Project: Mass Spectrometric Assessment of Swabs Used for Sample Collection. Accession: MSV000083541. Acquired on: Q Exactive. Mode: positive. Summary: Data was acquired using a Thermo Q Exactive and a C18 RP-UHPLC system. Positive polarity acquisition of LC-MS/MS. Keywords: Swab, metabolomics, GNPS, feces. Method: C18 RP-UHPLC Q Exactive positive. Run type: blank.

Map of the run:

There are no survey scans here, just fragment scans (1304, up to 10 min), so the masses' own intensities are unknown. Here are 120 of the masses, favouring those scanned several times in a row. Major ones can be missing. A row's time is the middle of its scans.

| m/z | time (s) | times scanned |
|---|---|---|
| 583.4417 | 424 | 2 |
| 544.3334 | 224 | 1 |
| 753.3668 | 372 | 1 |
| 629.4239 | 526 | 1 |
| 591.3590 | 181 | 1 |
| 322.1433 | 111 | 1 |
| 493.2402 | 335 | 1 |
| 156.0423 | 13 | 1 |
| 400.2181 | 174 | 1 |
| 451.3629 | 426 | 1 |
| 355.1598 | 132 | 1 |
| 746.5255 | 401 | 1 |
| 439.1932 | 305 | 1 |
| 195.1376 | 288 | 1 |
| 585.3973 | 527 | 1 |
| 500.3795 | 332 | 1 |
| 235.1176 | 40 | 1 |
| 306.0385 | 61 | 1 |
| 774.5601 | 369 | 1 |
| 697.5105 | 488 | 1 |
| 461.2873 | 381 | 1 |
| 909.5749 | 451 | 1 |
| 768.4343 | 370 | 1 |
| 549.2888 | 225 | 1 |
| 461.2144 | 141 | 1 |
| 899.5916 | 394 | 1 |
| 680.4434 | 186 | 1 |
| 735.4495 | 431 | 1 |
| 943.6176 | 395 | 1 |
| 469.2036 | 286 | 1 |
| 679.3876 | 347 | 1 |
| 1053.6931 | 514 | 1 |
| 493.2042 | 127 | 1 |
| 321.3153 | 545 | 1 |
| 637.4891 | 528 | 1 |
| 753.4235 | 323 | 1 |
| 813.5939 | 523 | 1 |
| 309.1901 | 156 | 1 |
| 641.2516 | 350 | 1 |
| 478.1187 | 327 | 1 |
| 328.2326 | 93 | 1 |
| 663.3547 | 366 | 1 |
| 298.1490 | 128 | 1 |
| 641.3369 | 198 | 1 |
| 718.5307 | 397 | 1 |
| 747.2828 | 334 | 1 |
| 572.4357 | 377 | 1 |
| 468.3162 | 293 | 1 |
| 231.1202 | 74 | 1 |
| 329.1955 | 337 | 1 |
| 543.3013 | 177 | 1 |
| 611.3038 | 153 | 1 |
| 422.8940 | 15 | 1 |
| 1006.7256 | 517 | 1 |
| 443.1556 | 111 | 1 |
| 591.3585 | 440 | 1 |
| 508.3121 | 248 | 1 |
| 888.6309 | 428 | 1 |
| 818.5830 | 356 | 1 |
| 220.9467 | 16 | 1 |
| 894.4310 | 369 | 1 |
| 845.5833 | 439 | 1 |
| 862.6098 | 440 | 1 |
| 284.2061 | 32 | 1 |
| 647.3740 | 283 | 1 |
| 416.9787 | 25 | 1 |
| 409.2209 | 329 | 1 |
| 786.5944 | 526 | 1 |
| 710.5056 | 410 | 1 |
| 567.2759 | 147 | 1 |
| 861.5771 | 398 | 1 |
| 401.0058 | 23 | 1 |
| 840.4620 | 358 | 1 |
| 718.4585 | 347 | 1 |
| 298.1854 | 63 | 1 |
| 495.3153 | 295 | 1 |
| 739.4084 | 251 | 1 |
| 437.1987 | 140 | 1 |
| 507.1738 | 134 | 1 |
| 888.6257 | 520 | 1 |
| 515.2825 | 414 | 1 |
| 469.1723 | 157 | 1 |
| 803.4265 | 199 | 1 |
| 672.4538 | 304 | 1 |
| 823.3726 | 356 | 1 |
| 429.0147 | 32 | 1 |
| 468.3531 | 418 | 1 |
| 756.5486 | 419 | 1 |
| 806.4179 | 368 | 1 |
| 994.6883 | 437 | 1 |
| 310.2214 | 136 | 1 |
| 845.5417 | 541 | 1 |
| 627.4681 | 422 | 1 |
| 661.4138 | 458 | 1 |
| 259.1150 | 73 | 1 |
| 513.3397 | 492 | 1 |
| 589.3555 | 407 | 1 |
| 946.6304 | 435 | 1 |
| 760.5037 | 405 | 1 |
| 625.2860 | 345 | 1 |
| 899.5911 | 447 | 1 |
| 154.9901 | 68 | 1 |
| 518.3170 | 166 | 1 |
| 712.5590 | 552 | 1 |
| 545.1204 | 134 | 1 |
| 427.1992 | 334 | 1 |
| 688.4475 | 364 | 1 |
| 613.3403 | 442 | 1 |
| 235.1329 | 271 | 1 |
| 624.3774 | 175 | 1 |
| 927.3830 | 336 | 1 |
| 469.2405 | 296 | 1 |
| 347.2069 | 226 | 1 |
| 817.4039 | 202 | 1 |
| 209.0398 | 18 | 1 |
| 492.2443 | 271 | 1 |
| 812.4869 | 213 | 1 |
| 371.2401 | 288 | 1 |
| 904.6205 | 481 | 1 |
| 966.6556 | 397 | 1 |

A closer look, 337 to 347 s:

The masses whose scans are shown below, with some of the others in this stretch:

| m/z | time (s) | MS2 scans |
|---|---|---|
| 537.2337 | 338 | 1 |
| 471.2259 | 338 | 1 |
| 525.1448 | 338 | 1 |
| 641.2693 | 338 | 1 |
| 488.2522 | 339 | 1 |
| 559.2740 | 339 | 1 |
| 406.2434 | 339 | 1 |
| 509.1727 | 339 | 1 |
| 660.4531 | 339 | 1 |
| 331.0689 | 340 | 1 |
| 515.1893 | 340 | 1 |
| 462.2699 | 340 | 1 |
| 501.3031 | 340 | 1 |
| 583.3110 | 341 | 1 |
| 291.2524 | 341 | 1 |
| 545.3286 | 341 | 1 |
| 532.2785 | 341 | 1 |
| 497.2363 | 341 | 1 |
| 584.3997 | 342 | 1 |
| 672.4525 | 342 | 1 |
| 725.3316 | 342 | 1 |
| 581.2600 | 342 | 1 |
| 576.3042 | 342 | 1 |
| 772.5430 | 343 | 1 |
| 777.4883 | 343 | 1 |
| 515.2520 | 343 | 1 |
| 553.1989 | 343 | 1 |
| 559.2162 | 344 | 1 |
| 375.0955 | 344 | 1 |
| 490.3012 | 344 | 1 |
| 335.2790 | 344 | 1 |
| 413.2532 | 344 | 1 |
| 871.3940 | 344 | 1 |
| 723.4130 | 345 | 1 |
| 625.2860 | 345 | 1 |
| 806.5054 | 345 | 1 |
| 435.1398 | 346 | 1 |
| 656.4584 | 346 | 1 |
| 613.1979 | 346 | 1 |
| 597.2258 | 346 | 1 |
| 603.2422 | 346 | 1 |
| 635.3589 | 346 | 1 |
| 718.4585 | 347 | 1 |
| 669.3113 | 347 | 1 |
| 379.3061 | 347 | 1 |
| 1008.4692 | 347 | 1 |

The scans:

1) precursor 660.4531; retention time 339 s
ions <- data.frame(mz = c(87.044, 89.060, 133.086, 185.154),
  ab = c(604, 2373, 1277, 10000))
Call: Likely CCCCCCCCC(=O)OCCOCCOCCOCCOCCOCCOCCOCCOCCOCCOCCO (C31H62O13, [M+NH4]+). Confidence 0.71.
Structure candidates for C31H62O13 [M+NH4]+, most likely first: CCCCCCCCC(=O)OCCOCCOCCOCCOCCOCCOCCOCCOCCOCCOCCO: 0.71 | something else: 0.29
Peaks: m/z 185.154 C11H21O2+ (piece *CCOC(=O)CCCCCCCC) | m/z 89.060 C4H9O2+ (piece *CCOCCO) | m/z 87.044 C4H7O2+

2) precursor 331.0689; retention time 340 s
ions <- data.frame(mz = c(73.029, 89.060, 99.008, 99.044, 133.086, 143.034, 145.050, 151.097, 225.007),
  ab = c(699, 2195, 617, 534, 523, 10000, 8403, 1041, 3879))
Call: C10H19O10S+; most likely C10H18O10S as [M+H]+. No structure assigned. Confidence 0.89.
Structure candidates for C10H18O10S [M+H]+, most likely first: O=C(CC(C(=O)O)S(=O)(=O)O)OCCOCCOCCO: 0.31 | O=C(O)CC(C(=O)OCCOCCOCCO)S(=O)(=O)O (in silico): 0.13 | something else: 0.56
Peaks: m/z 225.007 C6H9O7S+ | m/z 151.097 C6H15O4+ | m/z 145.050 C6H9O4+ | m/z 143.034 C6H7O4+ | m/z 99.044 C5H7O2+ | m/z 99.008 C4H3O3+ | m/z 89.060 C4H9O2+ | m/z 73.029 C3H5O2+

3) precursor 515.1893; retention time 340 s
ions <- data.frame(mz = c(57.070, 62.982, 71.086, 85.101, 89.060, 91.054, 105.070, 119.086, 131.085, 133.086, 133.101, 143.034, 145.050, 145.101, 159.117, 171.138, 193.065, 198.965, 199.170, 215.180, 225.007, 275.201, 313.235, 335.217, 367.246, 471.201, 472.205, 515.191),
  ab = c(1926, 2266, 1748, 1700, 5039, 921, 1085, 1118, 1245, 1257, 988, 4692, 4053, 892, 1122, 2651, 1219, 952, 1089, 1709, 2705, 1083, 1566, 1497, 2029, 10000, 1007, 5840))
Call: Neutral losses: CO2 to 471.201. Fragments with one fitting formula: 171.138 C10H19O2+, 159.117 C12H15+, 145.101 C11H13+, 145.050 C6H9O4+, 143.034 C6H7O4+, 131.085 C10H11+, 119.086 C9H11+, 105.070 C8H9+, 91.054 C7H7+, 89.060 C4H9O2+, 85.101 C6H13+, 71.086 C5H11+, 57.070 C4H9+. Commonly read as 89.060 (polyethylene glycol unit), though other structures fit. Formula: undetermined. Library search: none.

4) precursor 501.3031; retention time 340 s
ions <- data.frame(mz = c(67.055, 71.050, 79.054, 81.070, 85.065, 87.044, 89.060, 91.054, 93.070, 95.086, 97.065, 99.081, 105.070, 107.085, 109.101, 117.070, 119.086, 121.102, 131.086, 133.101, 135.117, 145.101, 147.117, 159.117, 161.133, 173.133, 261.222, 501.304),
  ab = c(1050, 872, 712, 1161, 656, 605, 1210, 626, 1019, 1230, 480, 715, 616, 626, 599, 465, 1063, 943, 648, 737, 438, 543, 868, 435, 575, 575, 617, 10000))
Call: Fragments with one fitting formula: 173.133 C13H17+, 161.133 C12H17+, 159.117 C12H15+, 147.117 C11H15+, 145.101 C11H13+, 135.117 C10H15+, 131.086 C10H11+, 121.102 C9H13+, 119.086 C9H11+, 117.070 C9H9+, 109.101 C8H13+, 107.085 C8H11+, 105.070 C8H9+, 99.081 C6H11O+, 97.065 C6H9O+, 95.086 C7H11+, 93.070 C7H9+, 91.054 C7H7+, 89.060 C4H9O2+, 87.044 C4H7O2+, 85.065 C5H9O+, 81.070 C6H9+, 79.054 C6H7+, 71.050 C4H7O+, 67.055 C5H7+. Commonly read as 91.054 (benzyl or tropylium), 89.060 (polyethylene glycol unit), though other structures fit. Formula: undetermined. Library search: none.

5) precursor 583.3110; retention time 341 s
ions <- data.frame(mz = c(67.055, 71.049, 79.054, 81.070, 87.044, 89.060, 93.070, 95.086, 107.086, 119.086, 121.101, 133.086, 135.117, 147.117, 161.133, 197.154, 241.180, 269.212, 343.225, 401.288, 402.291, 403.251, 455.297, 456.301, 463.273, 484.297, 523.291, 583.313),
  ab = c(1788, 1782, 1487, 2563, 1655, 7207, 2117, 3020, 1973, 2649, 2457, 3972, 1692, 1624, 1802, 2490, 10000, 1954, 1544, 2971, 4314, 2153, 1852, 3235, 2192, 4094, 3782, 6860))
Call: Tentative composition C30H47O11+. Another ion of the same compound would help confirm this. Confidence 0.53.
Peaks: m/z 583.313 C30H47O11+ precursor | m/z 523.291 C28H43O9+ (loss of C2H4O2) | m/z 402.291 C29H38O+• | m/z 269.212 C16H29O3+ | m/z 241.180 C14H25O3+ | m/z 197.154 C12H21O2+ | m/z 161.133 C12H17+ | m/z 147.117 C11H15+ | m/z 135.117 C10H15+ | m/z 121.101 C9H13+ | m/z 119.086 C9H11+ | m/z 107.086 C8H11+ | m/z 95.086 C7H11+ | m/z 93.070 C7H9+ | m/z 89.060 C4H9O2+ | m/z 87.044 C4H7O2+ | m/z 81.070 C6H9+ | m/z 79.054 C6H7+ | m/z 71.049 C4H7O+ | m/z 67.055 C5H7+

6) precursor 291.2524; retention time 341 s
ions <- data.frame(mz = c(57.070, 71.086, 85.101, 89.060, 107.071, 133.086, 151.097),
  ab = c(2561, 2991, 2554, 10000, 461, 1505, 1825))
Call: [M+H]+ of C16H34O4; a weak lead is 2-[2-(2-decoxyethoxy)ethoxy]ethanol, CCCCCCCCCCOCCOCCOCCO or something close to it. Confidence 0.52.
Structure candidates for C16H34O4 [M+H]+, most likely first: 2-[2-(2-decoxyethoxy)ethoxy]ethanol, CCCCCCCCCCOCCOCCOCCO: 0.33 | 2-[2-(2-decan-2-yloxyethoxy)ethoxy]ethanol, CCCCCCCCC(C)OCCOCCOCCO: 0.04 | something else: 0.63
Peaks: m/z 151.097 C6H15O4+ | m/z 107.071 C4H11O3+ | m/z 85.101 C6H13+ | m/z 71.086 C5H11+ | m/z 57.070 C4H9+

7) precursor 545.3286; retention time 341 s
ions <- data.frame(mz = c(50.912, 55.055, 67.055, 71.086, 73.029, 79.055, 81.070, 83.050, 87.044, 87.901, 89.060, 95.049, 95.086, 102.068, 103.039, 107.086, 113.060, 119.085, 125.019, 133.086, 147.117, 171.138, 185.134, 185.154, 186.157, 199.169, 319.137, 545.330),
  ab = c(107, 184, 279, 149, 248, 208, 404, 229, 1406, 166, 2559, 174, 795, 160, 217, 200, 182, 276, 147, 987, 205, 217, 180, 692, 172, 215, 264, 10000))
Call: Fragments with one fitting formula: 171.138 C10H19O2+, 147.117 C11H15+, 119.085 C9H11+, 113.060 C6H9O2+, 107.086 C8H11+, 103.039 C4H7O3+, 95.086 C7H11+, 95.049 C6H7O+, 89.060 C4H9O2+, 87.044 C4H7O2+, 83.050 C5H7O+, 81.070 C6H9+, 79.055 C6H7+, 73.029 C3H5O2+, 71.086 C5H11+, 67.055 C5H7+, 55.055 C4H7+. Commonly read as 89.060 (polyethylene glycol unit), though other structures fit. Formula: undetermined. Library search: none.

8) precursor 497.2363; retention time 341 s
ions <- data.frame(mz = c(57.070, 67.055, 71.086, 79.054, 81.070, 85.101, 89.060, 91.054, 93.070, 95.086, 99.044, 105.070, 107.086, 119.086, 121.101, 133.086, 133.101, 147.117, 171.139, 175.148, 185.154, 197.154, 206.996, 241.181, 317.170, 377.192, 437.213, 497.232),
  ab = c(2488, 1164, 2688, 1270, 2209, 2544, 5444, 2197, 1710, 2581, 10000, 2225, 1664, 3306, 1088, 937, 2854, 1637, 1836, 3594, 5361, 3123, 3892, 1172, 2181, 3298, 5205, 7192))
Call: Fragments with one fitting formula: 171.139 C10H19O2+, 147.117 C11H15+, 121.101 C9H13+, 119.086 C9H11+, 107.086 C8H11+, 105.070 C8H9+, 99.044 C5H7O2+, 95.086 C7H11+, 93.070 C7H9+, 91.054 C7H7+, 89.060 C4H9O2+, 85.101 C6H13+, 81.070 C6H9+, 79.054 C6H7+, 71.086 C5H11+, 67.055 C5H7+, 57.070 C4H9+. Commonly read as 91.054 (benzyl or tropylium), 89.060 (polyethylene glycol unit), though other structures fit. Formula: undetermined. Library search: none.

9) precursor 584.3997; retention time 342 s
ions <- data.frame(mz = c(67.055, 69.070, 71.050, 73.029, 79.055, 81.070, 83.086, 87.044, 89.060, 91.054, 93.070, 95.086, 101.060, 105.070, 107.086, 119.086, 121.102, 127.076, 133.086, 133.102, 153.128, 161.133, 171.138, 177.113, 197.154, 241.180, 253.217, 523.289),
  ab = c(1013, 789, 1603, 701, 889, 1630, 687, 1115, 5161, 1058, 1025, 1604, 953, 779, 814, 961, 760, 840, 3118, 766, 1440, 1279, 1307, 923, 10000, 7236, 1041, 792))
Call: C28H58NO11+; most likely C28H54O11 as [M+NH4]+. No structure assigned. Confidence 0.70.
Structure candidates for C28H54O11 [M+NH4]+, most likely first: C=CCCCCCCCC(=O)OCCOCCOCCOCCOCCOCCOCCOCCOCCO (in silico): 0.15 | something else: 0.85
Peaks: m/z 253.217 C16H29O2+ | m/z 241.180 C14H25O3+ | m/z 197.154 C12H21O2+ | m/z 171.138 C10H19O2+ | m/z 161.133 C12H17+ | m/z 153.128 C10H17O+ | m/z 127.076 C7H11O2+ | m/z 121.102 C9H13+ | m/z 119.086 C9H11+ | m/z 107.086 C8H11+ | m/z 105.070 C8H9+ | m/z 101.060 C5H9O2+ | m/z 95.086 C7H11+ | m/z 93.070 C7H9+ | m/z 91.054 C7H7+ | m/z 89.060 C4H9O2+ | m/z 87.044 C4H7O2+ | m/z 83.086 C6H11+ | m/z 81.070 C6H9+ | m/z 79.055 C6H7+ | m/z 73.029 C3H5O2+ | m/z 71.050 C4H7O+ | m/z 69.070 C5H9+ | m/z 67.055 C5H7+

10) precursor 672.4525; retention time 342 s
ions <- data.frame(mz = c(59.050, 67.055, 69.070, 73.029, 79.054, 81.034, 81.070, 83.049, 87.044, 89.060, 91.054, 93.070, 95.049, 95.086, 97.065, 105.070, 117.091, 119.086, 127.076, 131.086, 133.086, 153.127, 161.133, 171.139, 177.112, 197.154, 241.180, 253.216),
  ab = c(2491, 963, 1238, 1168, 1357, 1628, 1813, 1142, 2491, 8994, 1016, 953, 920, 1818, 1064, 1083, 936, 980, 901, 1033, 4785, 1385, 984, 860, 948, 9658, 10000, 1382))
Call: C32H66NO13+; most likely C32H62O13 as [M+NH4]+. No structure assigned. Confidence 0.78.
Peaks: m/z 253.216 C16H29O2+ | m/z 241.180 C14H25O3+ | m/z 197.154 C12H21O2+ | m/z 171.139 C10H19O2+ | m/z 161.133 C12H17+ | m/z 153.127 C10H17O+ | m/z 131.086 C10H11+ | m/z 127.076 C7H11O2+ | m/z 119.086 C9H11+ | m/z 117.091 C6H13O2+ | m/z 105.070 C8H9+ | m/z 97.065 C6H9O+ | m/z 95.086 C7H11+ | m/z 95.049 C6H7O+ | m/z 93.070 C7H9+ | m/z 91.054 C7H7+ | m/z 89.060 C4H9O2+ | m/z 87.044 C4H7O2+ | m/z 83.049 C5H7O+ | m/z 81.070 C6H9+ | m/z 81.034 C5H5O+ | m/z 79.054 C6H7+ | m/z 73.029 C3H5O2+ | m/z 69.070 C5H9+ | m/z 67.055 C5H7+ | m/z 59.050 C3H7O+

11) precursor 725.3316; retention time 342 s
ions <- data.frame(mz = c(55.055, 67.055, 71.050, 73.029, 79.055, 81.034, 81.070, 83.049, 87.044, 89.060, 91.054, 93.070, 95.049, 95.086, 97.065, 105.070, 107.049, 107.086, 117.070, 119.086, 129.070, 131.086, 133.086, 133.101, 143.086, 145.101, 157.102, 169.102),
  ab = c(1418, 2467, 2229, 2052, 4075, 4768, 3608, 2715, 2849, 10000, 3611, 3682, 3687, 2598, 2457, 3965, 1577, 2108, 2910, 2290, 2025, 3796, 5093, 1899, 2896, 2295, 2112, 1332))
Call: Tentative formulas, best first: C43H49O10+, score 0.50. The first would be C43H48O10 as [M+H]+. Assuming C43H49O10+: assigned product ions: 169.102 C13H13+, 157.102 C12H13+, 145.101 C11H13+, 143.086 C11H11+, 131.086 C10H11+, 129.070 C10H9+, 119.086 C9H11+, 117.070 C9H9+, 107.086 C8H11+, 107.049 C7H7O+, 105.070 C8H9+, 97.065 C6H9O+, 95.086 C7H11+, 95.049 C6H7O+, 93.070 C7H9+, 91.054 C7H7+, 87.044 C4H7O2+, 83.049 C5H7O+, 81.070 C6H9+, 81.034 C5H5O+, 79.055 C6H7+, 73.029 C3H5O2+, 71.050 C4H7O+, 67.055 C5H7+, 55.055 C4H7+. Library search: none.

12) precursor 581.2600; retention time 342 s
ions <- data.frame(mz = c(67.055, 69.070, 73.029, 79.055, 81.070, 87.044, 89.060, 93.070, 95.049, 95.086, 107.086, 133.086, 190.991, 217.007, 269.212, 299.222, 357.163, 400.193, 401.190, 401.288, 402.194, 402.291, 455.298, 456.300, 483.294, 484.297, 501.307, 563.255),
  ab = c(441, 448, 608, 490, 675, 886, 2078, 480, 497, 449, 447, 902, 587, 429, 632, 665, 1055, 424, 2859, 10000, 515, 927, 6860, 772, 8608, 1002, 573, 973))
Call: C24H46NaO12S+; most likely C24H46O12S as [M+Na]+. No structure assigned. Confidence 0.78.
Peaks: m/z 483.294 C24H44NaO8+ (loss of H2O4S) | m/z 455.298 C23H44NaO7+ | m/z 401.288 C20H42NaO6+ | m/z 299.222 C17H31O4+ | m/z 269.212 C16H29O3+ | m/z 107.086 C8H11+ | m/z 95.086 C7H11+ | m/z 95.049 C6H7O+ | m/z 93.070 C7H9+ | m/z 89.060 C4H9O2+ | m/z 87.044 C4H7O2+ | m/z 81.070 C6H9+ | m/z 79.055 C6H7+ | m/z 73.029 C3H5O2+ | m/z 69.070 C5H9+ | m/z 67.055 C5H7+

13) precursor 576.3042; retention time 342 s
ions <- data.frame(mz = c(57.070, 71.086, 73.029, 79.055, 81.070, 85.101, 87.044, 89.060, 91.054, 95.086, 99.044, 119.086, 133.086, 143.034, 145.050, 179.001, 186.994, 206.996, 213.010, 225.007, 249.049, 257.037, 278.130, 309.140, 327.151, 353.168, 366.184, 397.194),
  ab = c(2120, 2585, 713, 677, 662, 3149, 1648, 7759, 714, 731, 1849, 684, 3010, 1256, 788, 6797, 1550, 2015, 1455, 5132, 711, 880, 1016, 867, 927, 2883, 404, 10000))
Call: Comes out with scan 12, and the two masses fit one molecule, C24H46O12S, as [M+Na]+ there and [M+NH4]+ here. So this ion is probably C24H50NO12S+.
Peaks: m/z 278.130 C19H18O2+• | m/z 225.007 C6H9O7S+ | m/z 213.010 C8H7NO4S+• | m/z 206.996 C6H7O6S+ | m/z 186.994 C6H5NO4S+• | m/z 179.001 C5H7O5S+ | m/z 145.050 C6H9O4+ | m/z 143.034 C6H7O4+ | m/z 119.086 C9H11+ | m/z 99.044 C5H7O2+ | m/z 95.086 C7H11+ | m/z 91.054 C7H7+ | m/z 89.060 C4H9O2+ | m/z 87.044 C4H7O2+ | m/z 85.101 C6H13+ | m/z 81.070 C6H9+ | m/z 79.055 C6H7+ | m/z 73.029 C3H5O2+ | m/z 71.086 C5H11+ | m/z 57.070 C4H9+

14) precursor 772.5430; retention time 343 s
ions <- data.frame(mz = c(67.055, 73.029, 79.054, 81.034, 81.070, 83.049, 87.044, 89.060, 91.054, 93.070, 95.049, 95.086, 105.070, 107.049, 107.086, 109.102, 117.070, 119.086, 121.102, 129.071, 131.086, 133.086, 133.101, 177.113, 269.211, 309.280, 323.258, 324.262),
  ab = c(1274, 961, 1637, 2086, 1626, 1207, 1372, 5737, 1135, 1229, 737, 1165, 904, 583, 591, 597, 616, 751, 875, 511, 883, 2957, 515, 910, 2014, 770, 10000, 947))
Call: Tentative composition C38H78NO14+. The call may need more than this one scan. Confidence 0.76.
Peaks: m/z 323.258 C20H35O3+ | m/z 309.280 C20H37O2+ | m/z 269.211 C16H29O3+ | m/z 131.086 C10H11+ | m/z 129.071 C10H9+ | m/z 121.102 C9H13+ | m/z 119.086 C9H11+ | m/z 117.070 C9H9+ | m/z 109.102 C8H13+ | m/z 107.086 C8H11+ | m/z 107.049 C7H7O+ | m/z 105.070 C8H9+ | m/z 95.086 C7H11+ | m/z 95.049 C6H7O+ | m/z 93.070 C7H9+ | m/z 91.054 C7H7+ | m/z 89.060 C4H9O2+ | m/z 87.044 C4H7O2+ | m/z 83.049 C5H7O+ | m/z 81.070 C6H9+ | m/z 81.034 C5H5O+ | m/z 79.054 C6H7+ | m/z 73.029 C3H5O2+ | m/z 67.055 C5H7+

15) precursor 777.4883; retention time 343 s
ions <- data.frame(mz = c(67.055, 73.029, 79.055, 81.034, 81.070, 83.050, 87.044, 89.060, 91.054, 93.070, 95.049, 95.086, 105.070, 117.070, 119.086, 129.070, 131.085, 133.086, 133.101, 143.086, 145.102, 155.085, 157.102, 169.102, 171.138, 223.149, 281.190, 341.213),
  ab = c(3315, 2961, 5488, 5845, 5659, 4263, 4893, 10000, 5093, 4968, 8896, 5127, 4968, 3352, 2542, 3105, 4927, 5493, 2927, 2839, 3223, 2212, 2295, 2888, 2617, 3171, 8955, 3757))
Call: Fragments with one fitting formula: 171.138 C10H19O2+, 169.102 C13H13+, 157.102 C12H13+, 155.085 C12H11+, 145.102 C11H13+, 143.086 C11H11+, 131.085 C10H11+, 129.070 C10H9+, 119.086 C9H11+, 117.070 C9H9+, 105.070 C8H9+, 95.086 C7H11+, 95.049 C6H7O+, 93.070 C7H9+, 91.054 C7H7+, 89.060 C4H9O2+, 87.044 C4H7O2+, 83.050 C5H7O+, 81.070 C6H9+, 81.034 C5H5O+, 79.055 C6H7+, 73.029 C3H5O2+, 67.055 C5H7+. Commonly read as 91.054 (benzyl or tropylium), 89.060 (polyethylene glycol unit), though other structures fit. Formula: undetermined. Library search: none.

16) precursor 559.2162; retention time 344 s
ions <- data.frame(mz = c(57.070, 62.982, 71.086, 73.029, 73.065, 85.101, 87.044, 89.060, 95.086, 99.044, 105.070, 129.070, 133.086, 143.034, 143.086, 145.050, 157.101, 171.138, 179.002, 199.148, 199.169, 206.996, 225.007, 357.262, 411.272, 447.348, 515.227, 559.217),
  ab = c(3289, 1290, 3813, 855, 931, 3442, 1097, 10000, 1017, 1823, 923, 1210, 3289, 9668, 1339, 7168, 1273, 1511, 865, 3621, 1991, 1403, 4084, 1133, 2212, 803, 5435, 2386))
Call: Neutral losses: CO2 to 515.227. Fragments with one fitting formula: 171.138 C10H19O2+, 157.101 C12H13+, 145.050 C6H9O4+, 143.086 C11H11+, 143.034 C6H7O4+, 129.070 C10H9+, 105.070 C8H9+, 99.044 C5H7O2+, 95.086 C7H11+, 89.060 C4H9O2+, 87.044 C4H7O2+, 85.101 C6H13+, 73.065 C4H9O+, 73.029 C3H5O2+, 71.086 C5H11+, 57.070 C4H9+. Commonly read as 89.060 (polyethylene glycol unit), though other structures fit. Formula: undetermined. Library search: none.

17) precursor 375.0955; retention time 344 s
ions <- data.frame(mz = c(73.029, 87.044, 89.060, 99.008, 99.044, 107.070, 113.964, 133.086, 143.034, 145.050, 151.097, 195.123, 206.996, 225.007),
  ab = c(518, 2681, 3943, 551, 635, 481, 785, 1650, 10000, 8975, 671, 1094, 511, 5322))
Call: C12H23O11S+; most likely C12H22O11S as [M+H]+. No structure assigned. Confidence 0.90.
Structure candidates for C12H22O11S [M+H]+, most likely first: O=C(O)CC(C(=O)OCCOCCOCCOCCO)S(=O)(=O)O (in silico): 0.12 | O=C(CC(C(=O)O)S(=O)(=O)O)OCCOCCOCCOCCO (in silico): 0.03 | something else: 0.85
Peaks: m/z 225.007 C6H9O7S+ | m/z 195.123 C8H19O5+ | m/z 151.097 C6H15O4+ | m/z 145.050 C6H9O4+ | m/z 143.034 C6H7O4+ | m/z 107.070 C4H11O3+ | m/z 99.044 C5H7O2+ | m/z 99.008 C4H3O3+ | m/z 89.060 C4H9O2+ | m/z 87.044 C4H7O2+ | m/z 73.029 C3H5O2+

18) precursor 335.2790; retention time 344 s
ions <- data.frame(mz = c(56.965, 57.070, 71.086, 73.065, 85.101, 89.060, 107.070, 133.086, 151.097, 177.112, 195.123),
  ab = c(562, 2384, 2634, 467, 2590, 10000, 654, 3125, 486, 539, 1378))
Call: [M+H]+ of C18H38O5; a weak lead is 2-[2-[2-(2-decoxyethoxy)ethoxy]ethoxy]ethanol, CCCCCCCCCCOCCOCCOCCOCCO or something close to it. Confidence 0.70. Class: Organooxygen compounds.
Peaks: m/z 195.123 C8H19O5+ | m/z 151.097 C6H15O4+ | m/z 107.070 C4H11O3+ | m/z 85.101 C6H13+ | m/z 73.065 C4H9O+ | m/z 71.086 C5H11+ | m/z 57.070 C4H9+

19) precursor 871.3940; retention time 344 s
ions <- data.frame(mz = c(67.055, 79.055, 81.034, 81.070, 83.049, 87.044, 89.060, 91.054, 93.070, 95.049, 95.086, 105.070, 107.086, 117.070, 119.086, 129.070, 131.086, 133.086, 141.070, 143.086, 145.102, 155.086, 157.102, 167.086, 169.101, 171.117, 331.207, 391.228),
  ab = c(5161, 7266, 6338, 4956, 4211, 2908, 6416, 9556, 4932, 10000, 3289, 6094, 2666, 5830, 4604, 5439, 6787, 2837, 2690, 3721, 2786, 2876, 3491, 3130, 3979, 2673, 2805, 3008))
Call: Fragments with one fitting formula: 171.117 C13H15+, 169.101 C13H13+, 157.102 C12H13+, 155.086 C12H11+, 145.102 C11H13+, 143.086 C11H11+, 141.070 C11H9+, 131.086 C10H11+, 129.070 C10H9+, 119.086 C9H11+, 117.070 C9H9+, 107.086 C8H11+, 105.070 C8H9+, 95.086 C7H11+, 95.049 C6H7O+, 93.070 C7H9+, 91.054 C7H7+, 89.060 C4H9O2+, 87.044 C4H7O2+, 83.049 C5H7O+, 81.070 C6H9+, 81.034 C5H5O+, 79.055 C6H7+, 67.055 C5H7+. Commonly read as 91.054 (benzyl or tropylium), 89.060 (polyethylene glycol unit), though other structures fit. Formula: undetermined. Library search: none.

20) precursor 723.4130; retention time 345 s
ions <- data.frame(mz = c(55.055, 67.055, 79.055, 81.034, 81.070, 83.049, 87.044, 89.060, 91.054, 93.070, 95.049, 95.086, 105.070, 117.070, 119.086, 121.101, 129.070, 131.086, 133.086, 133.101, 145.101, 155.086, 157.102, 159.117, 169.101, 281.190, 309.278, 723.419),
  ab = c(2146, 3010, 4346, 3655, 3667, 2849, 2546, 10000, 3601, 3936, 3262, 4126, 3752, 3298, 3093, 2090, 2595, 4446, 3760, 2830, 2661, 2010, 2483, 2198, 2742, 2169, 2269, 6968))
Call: Fragments with one fitting formula: 169.101 C13H13+, 159.117 C12H15+, 157.102 C12H13+, 155.086 C12H11+, 145.101 C11H13+, 131.086 C10H11+, 129.070 C10H9+, 121.101 C9H13+, 119.086 C9H11+, 117.070 C9H9+, 105.070 C8H9+, 95.086 C7H11+, 95.049 C6H7O+, 93.070 C7H9+, 91.054 C7H7+, 89.060 C4H9O2+, 87.044 C4H7O2+, 83.049 C5H7O+, 81.070 C6H9+, 81.034 C5H5O+, 79.055 C6H7+, 67.055 C5H7+, 55.055 C4H7+. Commonly read as 91.054 (benzyl or tropylium), 89.060 (polyethylene glycol unit), though other structures fit. Tentative formulas, best first: C42H59O10+, score 0.11. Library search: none.

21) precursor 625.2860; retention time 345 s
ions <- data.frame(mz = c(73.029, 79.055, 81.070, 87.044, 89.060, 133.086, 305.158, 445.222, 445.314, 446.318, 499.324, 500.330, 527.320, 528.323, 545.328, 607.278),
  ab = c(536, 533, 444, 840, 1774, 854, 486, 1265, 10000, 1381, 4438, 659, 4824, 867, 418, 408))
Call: C26H50NaO13S+; most likely C26H50O13S as [M+Na]+. No structure assigned. Another ion of the same compound would help confirm this. Confidence 0.80.
Peaks: m/z 607.278 C26H48NaO12S+ (loss of H2O) | m/z 545.328 C26H50NaO10+ (loss of SO3) | m/z 527.320 C26H48NaO9+ (loss of H2O4S) | m/z 499.324 C25H48NaO8+ | m/z 445.314 C22H46NaO7+ | m/z 445.222 C20H38NaO7S+ | m/z 89.060 C4H9O2+ | m/z 87.044 C4H7O2+ | m/z 81.070 C6H9+ | m/z 79.055 C6H7+ | m/z 73.029 C3H5O2+

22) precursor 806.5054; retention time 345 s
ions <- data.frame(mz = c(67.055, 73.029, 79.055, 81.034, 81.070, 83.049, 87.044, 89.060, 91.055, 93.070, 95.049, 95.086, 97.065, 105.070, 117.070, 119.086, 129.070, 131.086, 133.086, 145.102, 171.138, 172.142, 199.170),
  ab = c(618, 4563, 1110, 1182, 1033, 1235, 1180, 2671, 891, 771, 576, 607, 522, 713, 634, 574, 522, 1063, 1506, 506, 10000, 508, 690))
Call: Tentative composition C44H72NO12+. Confidence 0.64.
Peaks: m/z 199.170 C12H23O2+ | m/z 171.138 C10H19O2+ | m/z 145.102 C11H13+ | m/z 131.086 C10H11+ | m/z 129.070 C10H9+ | m/z 119.086 C9H11+ | m/z 117.070 C9H9+ | m/z 105.070 C8H9+ | m/z 97.065 C6H9O+ | m/z 95.086 C7H11+ | m/z 95.049 C6H7O+ | m/z 93.070 C7H9+ | m/z 91.055 C7H7+ | m/z 87.044 C4H7O2+ | m/z 83.049 C5H7O+ | m/z 81.070 C6H9+ | m/z 81.034 C5H5O+ | m/z 79.055 C6H7+ | m/z 73.029 C3H5O2+ | m/z 67.055 C5H7+

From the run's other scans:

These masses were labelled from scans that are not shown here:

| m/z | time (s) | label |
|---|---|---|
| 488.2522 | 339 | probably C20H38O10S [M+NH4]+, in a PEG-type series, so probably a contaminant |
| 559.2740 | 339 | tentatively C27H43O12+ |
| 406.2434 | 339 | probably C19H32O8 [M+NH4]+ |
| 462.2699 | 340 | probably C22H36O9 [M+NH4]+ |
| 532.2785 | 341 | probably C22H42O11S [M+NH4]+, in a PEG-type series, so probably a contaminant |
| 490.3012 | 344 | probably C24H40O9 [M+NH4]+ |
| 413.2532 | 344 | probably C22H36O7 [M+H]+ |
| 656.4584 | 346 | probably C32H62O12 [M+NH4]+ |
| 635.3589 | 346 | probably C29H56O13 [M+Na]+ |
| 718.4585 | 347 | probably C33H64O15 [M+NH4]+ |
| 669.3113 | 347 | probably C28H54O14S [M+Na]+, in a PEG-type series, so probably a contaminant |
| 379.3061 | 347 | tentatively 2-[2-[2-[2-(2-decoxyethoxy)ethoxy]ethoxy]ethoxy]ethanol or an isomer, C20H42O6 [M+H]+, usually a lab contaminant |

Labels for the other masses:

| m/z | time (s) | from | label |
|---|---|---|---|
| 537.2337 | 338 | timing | probably [M+Na]+ of the molecule that gives 532.2785 (C22H42O11S), in a PEG-type series, so probably a contaminant |
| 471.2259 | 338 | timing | probably [M+H]+ of the molecule that gives 488.2522 (C20H38O10S), in a PEG-type series, so probably a contaminant |
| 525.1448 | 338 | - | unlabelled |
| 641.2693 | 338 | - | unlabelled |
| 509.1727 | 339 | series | likely a PEG-type polymer or detergent, one of a series with steps of C2H4O |
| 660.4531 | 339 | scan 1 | likely CCCCCCCCC(=O)OCCOCCOCCOCCOCCOCCOCCOCCOCCOCCOCCO, C31H62O13 [M+NH4]+, usually a lab contaminant |
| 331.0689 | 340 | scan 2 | probably C10H18O10S [M+H]+ |
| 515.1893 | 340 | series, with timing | probably [M+2Na-H]+ of the molecule that gives 488.2522 (C20H38O10S), in a PEG-type series, so probably a contaminant |
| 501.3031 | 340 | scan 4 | unlabelled |
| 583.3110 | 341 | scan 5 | tentatively C30H47O11+ |
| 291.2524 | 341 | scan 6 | tentatively 2-[2-(2-decoxyethoxy)ethoxy]ethanol or an isomer, C16H34O4 [M+H]+, usually a lab contaminant |
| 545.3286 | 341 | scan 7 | unlabelled |
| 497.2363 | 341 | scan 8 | unlabelled |
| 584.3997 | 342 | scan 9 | probably C28H54O11 [M+NH4]+ |
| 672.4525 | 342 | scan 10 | probably C32H62O13 [M+NH4]+ |
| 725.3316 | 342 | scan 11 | unlabelled |
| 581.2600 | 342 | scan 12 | probably C24H46O12S [M+Na]+, in a PEG-type series, so probably a contaminant |
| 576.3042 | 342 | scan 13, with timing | probably [M+NH4]+ of the molecule that gives 581.2600 (C24H46O12S), in a PEG-type series, so probably a contaminant |
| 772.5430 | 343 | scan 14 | tentatively C38H78NO14+ |
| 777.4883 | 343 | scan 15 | unlabelled |
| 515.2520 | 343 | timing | probably [M+H]+ of the molecule that gives 532.2785 (C22H42O11S), in a PEG-type series, so probably a contaminant |
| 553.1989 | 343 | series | likely a PEG-type polymer or detergent, one of a series with steps of C2H4O |
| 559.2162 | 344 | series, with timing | probably [M+2Na-H]+ of the molecule that gives 532.2785 (C22H42O11S), in a PEG-type series, so probably a contaminant |
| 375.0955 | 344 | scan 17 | probably C12H22O11S [M+H]+ |
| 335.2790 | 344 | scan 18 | tentatively 2-[2-[2-(2-decoxyethoxy)ethoxy]ethoxy]ethanol or an isomer, C18H38O5 [M+H]+, usually a lab contaminant |
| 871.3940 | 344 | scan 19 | unlabelled |
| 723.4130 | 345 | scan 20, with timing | probably [M+Na]+ of the molecule that gives 718.4585 (C33H64O15) |
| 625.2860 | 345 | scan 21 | probably C26H50O13S [M+Na]+, in a PEG-type series, so probably a contaminant |
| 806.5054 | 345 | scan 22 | tentatively C44H72NO12+ |
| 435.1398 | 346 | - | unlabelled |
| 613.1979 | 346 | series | likely a PEG-type polymer or detergent, one of a series with steps of C2H4O |
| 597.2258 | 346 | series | likely a PEG-type polymer or detergent, one of a series with steps of C2H4O |
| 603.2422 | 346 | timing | probably [M+2Na-H]+ of the molecule that gives 581.2600 (C24H46O12S), in a PEG-type series, so probably a contaminant |
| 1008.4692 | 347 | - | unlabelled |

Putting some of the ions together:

- At 339 s, 3 masses probably come from one molecule, C20H38O10S, in a PEG-type series, so probably a contaminant: 488.2522 [M+NH4]+, 471.2259 [M+H]+ and 515.1893 [M+2Na-H]+.
- At 341 s, 4 masses probably come from one molecule, C22H42O11S, in a PEG-type series, so probably a contaminant: 532.2785 [M+NH4]+, 515.2520 [M+H]+, 537.2337 [M+Na]+ and 559.2162 [M+2Na-H]+.
- At 342 s, 3 masses probably come from one molecule, C24H46O12S, in a PEG-type series, so probably a contaminant: 581.2600 [M+Na]+, 576.3042 [M+NH4]+ and 603.2422 [M+2Na-H]+.
- At 347 s, 2 masses probably come from one molecule, C33H64O15: 718.4585 [M+NH4]+ and 723.4130 [M+Na]+.